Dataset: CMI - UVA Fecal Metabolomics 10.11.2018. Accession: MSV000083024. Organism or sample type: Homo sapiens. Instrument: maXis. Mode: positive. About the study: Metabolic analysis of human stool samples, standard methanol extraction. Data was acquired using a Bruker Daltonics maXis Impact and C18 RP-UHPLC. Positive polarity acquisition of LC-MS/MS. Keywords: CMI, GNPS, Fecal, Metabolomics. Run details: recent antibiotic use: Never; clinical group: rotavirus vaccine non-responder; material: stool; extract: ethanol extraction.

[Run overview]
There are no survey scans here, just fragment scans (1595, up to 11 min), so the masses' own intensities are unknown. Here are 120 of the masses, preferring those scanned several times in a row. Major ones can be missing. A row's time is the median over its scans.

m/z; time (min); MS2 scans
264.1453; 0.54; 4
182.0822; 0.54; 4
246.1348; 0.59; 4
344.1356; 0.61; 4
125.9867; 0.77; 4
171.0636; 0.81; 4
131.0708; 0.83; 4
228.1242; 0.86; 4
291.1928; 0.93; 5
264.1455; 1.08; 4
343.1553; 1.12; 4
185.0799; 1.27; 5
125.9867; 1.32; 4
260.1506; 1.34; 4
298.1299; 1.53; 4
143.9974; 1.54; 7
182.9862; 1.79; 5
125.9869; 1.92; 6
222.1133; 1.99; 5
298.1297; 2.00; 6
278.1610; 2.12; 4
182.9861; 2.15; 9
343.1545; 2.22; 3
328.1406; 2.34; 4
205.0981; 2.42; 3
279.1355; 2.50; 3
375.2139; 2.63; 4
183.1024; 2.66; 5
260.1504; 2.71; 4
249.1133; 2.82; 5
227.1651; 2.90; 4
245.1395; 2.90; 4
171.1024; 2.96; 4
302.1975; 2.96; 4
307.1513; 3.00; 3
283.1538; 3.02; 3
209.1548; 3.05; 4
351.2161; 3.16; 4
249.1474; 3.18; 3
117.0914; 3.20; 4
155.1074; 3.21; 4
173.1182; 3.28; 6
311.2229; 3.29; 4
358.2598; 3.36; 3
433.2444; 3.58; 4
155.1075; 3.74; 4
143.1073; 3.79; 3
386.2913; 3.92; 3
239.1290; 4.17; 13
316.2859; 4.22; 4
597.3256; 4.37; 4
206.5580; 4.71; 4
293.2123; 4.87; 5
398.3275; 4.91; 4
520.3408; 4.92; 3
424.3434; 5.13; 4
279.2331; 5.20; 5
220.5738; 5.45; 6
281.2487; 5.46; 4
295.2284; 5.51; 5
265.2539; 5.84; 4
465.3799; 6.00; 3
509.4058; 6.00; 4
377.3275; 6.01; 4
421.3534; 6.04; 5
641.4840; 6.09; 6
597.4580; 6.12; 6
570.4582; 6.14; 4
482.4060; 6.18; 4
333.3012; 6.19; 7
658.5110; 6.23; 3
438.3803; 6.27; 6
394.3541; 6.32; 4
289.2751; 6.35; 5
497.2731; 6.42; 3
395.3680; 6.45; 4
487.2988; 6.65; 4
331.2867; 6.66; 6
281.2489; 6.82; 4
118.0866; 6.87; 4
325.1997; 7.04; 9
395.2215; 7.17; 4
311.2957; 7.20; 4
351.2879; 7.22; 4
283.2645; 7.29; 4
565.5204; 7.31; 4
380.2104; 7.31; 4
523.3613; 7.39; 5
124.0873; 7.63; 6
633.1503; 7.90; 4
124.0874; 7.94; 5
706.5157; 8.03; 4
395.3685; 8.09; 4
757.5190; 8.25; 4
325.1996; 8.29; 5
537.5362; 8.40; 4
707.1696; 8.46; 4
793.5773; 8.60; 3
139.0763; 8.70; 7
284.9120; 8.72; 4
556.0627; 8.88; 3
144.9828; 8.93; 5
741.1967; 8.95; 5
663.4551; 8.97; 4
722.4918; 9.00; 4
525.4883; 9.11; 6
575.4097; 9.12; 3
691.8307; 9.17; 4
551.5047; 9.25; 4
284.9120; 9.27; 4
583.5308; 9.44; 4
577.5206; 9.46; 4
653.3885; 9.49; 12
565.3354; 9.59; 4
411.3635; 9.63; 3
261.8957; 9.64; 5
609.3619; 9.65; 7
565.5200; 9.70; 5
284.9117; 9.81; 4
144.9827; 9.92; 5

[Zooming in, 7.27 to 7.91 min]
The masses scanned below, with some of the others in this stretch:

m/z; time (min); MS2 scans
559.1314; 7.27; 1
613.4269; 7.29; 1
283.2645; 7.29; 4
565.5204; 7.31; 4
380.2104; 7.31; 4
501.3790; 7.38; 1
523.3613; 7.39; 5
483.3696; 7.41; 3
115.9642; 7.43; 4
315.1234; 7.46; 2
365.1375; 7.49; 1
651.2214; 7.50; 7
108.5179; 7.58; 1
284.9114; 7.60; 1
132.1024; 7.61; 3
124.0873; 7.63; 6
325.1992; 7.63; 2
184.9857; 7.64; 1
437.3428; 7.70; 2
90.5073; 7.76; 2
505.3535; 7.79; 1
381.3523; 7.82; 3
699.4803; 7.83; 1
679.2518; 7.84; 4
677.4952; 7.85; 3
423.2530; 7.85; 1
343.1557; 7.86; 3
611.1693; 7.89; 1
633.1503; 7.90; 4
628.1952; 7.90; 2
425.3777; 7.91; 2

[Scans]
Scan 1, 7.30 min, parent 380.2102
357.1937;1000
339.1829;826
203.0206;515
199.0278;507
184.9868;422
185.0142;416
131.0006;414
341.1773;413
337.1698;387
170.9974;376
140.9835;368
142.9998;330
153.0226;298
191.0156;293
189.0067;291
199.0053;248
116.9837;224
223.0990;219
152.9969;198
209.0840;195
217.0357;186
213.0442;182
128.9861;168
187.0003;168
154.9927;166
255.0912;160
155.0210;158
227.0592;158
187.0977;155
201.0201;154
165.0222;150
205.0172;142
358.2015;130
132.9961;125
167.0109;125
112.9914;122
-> Likely metal adduct ion.

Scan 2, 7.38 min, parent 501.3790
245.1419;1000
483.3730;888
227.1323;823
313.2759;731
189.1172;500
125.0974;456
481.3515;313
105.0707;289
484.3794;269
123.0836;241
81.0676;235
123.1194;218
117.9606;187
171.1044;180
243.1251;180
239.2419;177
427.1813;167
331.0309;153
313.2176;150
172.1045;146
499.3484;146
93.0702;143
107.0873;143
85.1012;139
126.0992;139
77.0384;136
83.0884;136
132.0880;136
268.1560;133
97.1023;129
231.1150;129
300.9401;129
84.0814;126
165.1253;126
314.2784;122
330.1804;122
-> Fragments with one fitting formula: 105.0707 C8H9+, 93.0702 C7H9+, 85.1012 C6H13+, 84.0814 C5H10N+, 77.0384 C6H5+. No confident formula. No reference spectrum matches.

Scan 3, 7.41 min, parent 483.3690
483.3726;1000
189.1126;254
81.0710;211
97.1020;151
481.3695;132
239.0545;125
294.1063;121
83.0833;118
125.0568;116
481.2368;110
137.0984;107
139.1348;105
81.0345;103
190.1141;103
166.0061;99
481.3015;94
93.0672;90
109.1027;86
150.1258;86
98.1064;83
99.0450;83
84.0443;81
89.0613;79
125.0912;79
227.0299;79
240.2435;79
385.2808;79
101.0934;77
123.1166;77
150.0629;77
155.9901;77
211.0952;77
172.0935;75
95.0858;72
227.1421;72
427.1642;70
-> Fragments with one fitting formula: 123.1166 C9H15+, 99.0450 C5H7O2+, 97.1020 C7H13+, 95.0858 C7H11+, 84.0443 C4H6NO+. Possible markers: 84.0443 (glutamate or glutamine fragment). No confident formula. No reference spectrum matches.

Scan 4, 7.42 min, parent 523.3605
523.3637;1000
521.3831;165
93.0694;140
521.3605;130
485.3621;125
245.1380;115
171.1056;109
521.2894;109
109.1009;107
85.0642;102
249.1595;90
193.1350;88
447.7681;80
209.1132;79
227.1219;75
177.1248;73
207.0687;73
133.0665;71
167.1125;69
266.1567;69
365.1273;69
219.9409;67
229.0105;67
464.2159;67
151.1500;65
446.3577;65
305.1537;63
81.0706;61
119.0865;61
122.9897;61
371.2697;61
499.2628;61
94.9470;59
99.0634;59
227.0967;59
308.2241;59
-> Best ion formula, uncertain: C28H52NaO7+. A better scan would help confirm this.

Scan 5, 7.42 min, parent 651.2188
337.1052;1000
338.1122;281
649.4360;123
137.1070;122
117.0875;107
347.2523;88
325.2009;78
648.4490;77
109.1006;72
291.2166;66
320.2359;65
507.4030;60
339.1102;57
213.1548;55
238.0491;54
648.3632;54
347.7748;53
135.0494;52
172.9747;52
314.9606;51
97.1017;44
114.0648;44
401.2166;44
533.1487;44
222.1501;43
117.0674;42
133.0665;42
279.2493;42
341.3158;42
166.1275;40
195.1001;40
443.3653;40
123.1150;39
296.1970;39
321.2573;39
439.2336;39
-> The ion is C36H36NaO10+. A better scan would help confirm this.
Peak assignments: 97.1017 C7H13+ | 109.1006 C8H13+ | 195.1001 C9H16NaO3+ | 337.1052 C18H18NaO5+ | 338.1122 C18H19NaO5+•

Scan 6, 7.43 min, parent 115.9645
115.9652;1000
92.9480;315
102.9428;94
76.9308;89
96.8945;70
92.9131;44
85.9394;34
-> Likely inorganic or metal-containing ion.

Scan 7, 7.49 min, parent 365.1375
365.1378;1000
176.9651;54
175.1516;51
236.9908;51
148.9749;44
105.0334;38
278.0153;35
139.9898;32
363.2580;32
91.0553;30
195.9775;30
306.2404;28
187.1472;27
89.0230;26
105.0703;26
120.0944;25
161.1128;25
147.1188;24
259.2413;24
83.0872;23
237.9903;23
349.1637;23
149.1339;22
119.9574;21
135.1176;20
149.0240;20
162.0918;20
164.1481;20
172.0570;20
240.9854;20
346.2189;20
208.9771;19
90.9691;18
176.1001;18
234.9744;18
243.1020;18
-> Best ion formula, uncertain: C20H22NaO5+.

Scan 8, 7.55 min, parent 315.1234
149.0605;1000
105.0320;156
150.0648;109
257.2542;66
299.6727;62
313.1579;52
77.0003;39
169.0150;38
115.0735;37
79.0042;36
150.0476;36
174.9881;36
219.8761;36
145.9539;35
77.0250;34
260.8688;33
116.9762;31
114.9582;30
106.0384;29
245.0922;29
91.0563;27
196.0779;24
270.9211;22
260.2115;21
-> [M+H]+ of C18H18O5; a weak lead is Diethylene glycol dibenzoate, O=C(OCCOCCOC(=O)c1ccccc1)c1ccccc1 or something close to it. A better scan would help confirm this.
Structure candidates for C18H18O5 [M+H]+, most likely first: Diethylene glycol dibenzoate, O=C(OCCOCCOC(=O)c1ccccc1)c1ccccc1, p=0.46 | none of these, p=0.54
Peak assignments: 149.0605 C9H9O2+ (C9H10O3 lost)

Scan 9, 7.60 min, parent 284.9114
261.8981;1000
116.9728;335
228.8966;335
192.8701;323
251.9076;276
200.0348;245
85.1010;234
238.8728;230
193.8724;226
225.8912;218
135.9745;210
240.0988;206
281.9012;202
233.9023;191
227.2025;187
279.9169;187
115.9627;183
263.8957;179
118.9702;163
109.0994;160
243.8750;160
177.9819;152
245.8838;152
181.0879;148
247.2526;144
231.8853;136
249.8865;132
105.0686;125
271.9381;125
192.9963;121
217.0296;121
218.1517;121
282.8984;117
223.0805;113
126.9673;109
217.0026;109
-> Likely inorganic or metal-containing ion.

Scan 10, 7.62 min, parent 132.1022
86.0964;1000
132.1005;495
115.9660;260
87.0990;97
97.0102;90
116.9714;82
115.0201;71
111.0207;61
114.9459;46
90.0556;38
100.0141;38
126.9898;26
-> [M+H]+ of C6H13NO2; a weak lead is Leucine, CC(C)CC(N)C(=O)O or something close to it.
Peak assignments: 86.0964 C5H12N+ (CH2O2 lost)

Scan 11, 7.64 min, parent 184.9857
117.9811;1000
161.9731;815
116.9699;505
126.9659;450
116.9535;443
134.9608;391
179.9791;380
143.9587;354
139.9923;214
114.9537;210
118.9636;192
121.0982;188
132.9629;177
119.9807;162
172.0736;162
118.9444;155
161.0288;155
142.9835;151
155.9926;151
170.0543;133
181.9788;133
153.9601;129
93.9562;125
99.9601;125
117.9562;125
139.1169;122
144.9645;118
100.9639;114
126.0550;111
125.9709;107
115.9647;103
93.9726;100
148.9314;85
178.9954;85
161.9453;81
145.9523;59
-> Likely inorganic or metal-containing ion.

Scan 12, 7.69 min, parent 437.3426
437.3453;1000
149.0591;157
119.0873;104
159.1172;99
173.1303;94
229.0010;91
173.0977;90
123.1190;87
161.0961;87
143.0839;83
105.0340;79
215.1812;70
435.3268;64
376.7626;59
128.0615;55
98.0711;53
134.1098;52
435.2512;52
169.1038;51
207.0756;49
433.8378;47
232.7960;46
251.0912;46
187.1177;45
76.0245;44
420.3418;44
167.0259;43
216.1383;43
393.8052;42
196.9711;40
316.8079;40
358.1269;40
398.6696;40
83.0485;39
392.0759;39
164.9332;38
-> Fragments with one fitting formula: 159.1172 C12H15+, 98.0711 C4H8N3+. No confident formula. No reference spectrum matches.

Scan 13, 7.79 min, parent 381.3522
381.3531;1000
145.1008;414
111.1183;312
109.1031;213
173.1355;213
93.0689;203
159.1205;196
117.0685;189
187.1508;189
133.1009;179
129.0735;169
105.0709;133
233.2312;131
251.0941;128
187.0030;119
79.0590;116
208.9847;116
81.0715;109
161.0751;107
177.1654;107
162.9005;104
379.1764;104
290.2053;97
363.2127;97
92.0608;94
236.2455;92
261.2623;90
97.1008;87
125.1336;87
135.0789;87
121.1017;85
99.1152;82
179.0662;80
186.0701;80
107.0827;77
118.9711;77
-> Best ion formula, uncertain: C28H45+.

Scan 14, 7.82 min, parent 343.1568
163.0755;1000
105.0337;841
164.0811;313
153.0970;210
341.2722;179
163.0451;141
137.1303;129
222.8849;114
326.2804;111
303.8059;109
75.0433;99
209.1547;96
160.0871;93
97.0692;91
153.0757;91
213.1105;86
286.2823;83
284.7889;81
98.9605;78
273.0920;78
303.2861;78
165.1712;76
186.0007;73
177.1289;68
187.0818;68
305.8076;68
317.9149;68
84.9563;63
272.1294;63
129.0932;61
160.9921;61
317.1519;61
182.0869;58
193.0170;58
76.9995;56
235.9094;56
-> [M+H]+ of C20H22O5; a weak lead is Di(propylene glycol) dibenzoate, CC(COCC(C)OC(=O)c1ccccc1)OC(=O)c1ccccc1 or something close to it. A better scan would help confirm this.
Structure candidates for C20H22O5 [M+H]+, most likely first: Di(propylene glycol) dibenzoate, CC(COCC(C)OC(=O)c1ccccc1)OC(=O)c1ccccc1, p=0.34 | 2-(2-benzoyloxypropoxy)propyl benzoate, CC(COC(=O)c1ccccc1)OCC(C)OC(=O)c1ccccc1, p=0.18 | 3-(3-benzoyloxypropoxy)propyl benzoate, O=C(OCCCOCCCOC(=O)c1ccccc1)c1ccccc1, p=0.08 | 3-(2-benzoyloxypropoxy)propyl benzoate, CC(COCCCOC(=O)c1ccccc1)OC(=O)c1ccccc1, p=0.03 | none of these, p=0.37
Peak assignments: 75.0433 C3H7O2+ | 105.0337 C7H5O+ | 153.0757 C5H13O5+ (C15H10 lost) | 163.0755 C10H11O2+ (C10H12O3 lost) | 273.0920 C19H13O2+

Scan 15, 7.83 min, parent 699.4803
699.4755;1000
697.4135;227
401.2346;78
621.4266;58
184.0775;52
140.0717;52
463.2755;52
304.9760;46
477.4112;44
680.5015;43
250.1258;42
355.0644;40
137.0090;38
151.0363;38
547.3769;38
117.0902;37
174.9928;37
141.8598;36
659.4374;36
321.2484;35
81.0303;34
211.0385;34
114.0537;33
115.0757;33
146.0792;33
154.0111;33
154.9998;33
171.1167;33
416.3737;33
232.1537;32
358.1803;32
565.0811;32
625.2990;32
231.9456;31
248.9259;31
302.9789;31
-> Fragments with one fitting formula: 171.1167 C13H15+, 140.0717 C7H10NO2+, 115.0757 C6H11O2+. No confident formula. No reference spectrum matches.

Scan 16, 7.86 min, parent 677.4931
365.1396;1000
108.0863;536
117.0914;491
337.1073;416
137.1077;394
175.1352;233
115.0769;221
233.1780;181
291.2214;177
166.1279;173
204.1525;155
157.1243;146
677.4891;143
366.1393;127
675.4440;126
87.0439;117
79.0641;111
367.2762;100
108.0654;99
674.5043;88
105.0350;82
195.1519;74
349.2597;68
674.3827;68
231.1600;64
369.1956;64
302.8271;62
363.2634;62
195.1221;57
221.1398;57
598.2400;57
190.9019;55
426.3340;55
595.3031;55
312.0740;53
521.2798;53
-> Fragments with one fitting formula: 137.1077 C8H13N2+, 117.0914 C6H13O2+, 108.0654 C3H10NO3+, 87.0439 C4H7O2+. No confident formula. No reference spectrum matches.

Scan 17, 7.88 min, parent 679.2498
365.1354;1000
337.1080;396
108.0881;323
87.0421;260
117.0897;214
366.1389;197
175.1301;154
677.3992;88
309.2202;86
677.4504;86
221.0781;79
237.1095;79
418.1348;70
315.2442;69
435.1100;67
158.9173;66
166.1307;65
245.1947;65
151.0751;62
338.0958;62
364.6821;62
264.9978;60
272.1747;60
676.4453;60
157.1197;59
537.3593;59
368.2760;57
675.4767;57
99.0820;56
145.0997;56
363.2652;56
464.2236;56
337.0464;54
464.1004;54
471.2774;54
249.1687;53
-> Best ion formula, uncertain: C36H35N6O8+. A better scan would help confirm this.
Peak assignments: 151.0751 C9H11O2+ | 464.1004 C25H14N5O5+ | 464.2236 C31H30NO3+

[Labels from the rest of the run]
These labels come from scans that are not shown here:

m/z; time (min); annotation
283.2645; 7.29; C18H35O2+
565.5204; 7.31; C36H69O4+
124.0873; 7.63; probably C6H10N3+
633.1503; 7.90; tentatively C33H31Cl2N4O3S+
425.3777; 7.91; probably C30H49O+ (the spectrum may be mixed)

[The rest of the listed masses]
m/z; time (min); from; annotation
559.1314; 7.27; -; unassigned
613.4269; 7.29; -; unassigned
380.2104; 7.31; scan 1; probably a metal adduct ion
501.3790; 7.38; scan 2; unassigned
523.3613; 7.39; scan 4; tentatively C28H52NaO7+
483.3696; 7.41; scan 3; unassigned
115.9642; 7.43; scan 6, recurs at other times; probably an inorganic or metal-containing ion (perhaps background, or a peak's tail)
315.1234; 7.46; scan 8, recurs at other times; tentatively Diethylene glycol dibenzoate or an isomer, C18H18O5 [M+H]+, usually a lab contaminant (perhaps background, or a peak's tail)
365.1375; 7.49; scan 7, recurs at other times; tentatively C20H22NaO5+ (perhaps background, or a peak's tail)
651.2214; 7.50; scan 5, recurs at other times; probably C36H36NaO10+ (perhaps background, or a peak's tail)
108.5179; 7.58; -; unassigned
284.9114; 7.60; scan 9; probably an inorganic or metal-containing ion
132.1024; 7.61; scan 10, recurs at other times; tentatively Leucine or an isomer, C6H13NO2 [M+H]+ (perhaps background, or a peak's tail)
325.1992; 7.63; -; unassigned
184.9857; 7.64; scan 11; probably an inorganic or metal-containing ion
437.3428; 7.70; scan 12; unassigned
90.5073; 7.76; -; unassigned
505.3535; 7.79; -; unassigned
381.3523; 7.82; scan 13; tentatively C28H45+
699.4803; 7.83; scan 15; unassigned
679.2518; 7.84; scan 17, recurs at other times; tentatively C36H35N6O8+ (perhaps background, or a peak's tail)
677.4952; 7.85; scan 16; unassigned
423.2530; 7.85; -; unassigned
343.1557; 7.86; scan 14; tentatively Di(propylene glycol) dibenzoate or an isomer, C20H22O5 [M+H]+, usually a lab contaminant
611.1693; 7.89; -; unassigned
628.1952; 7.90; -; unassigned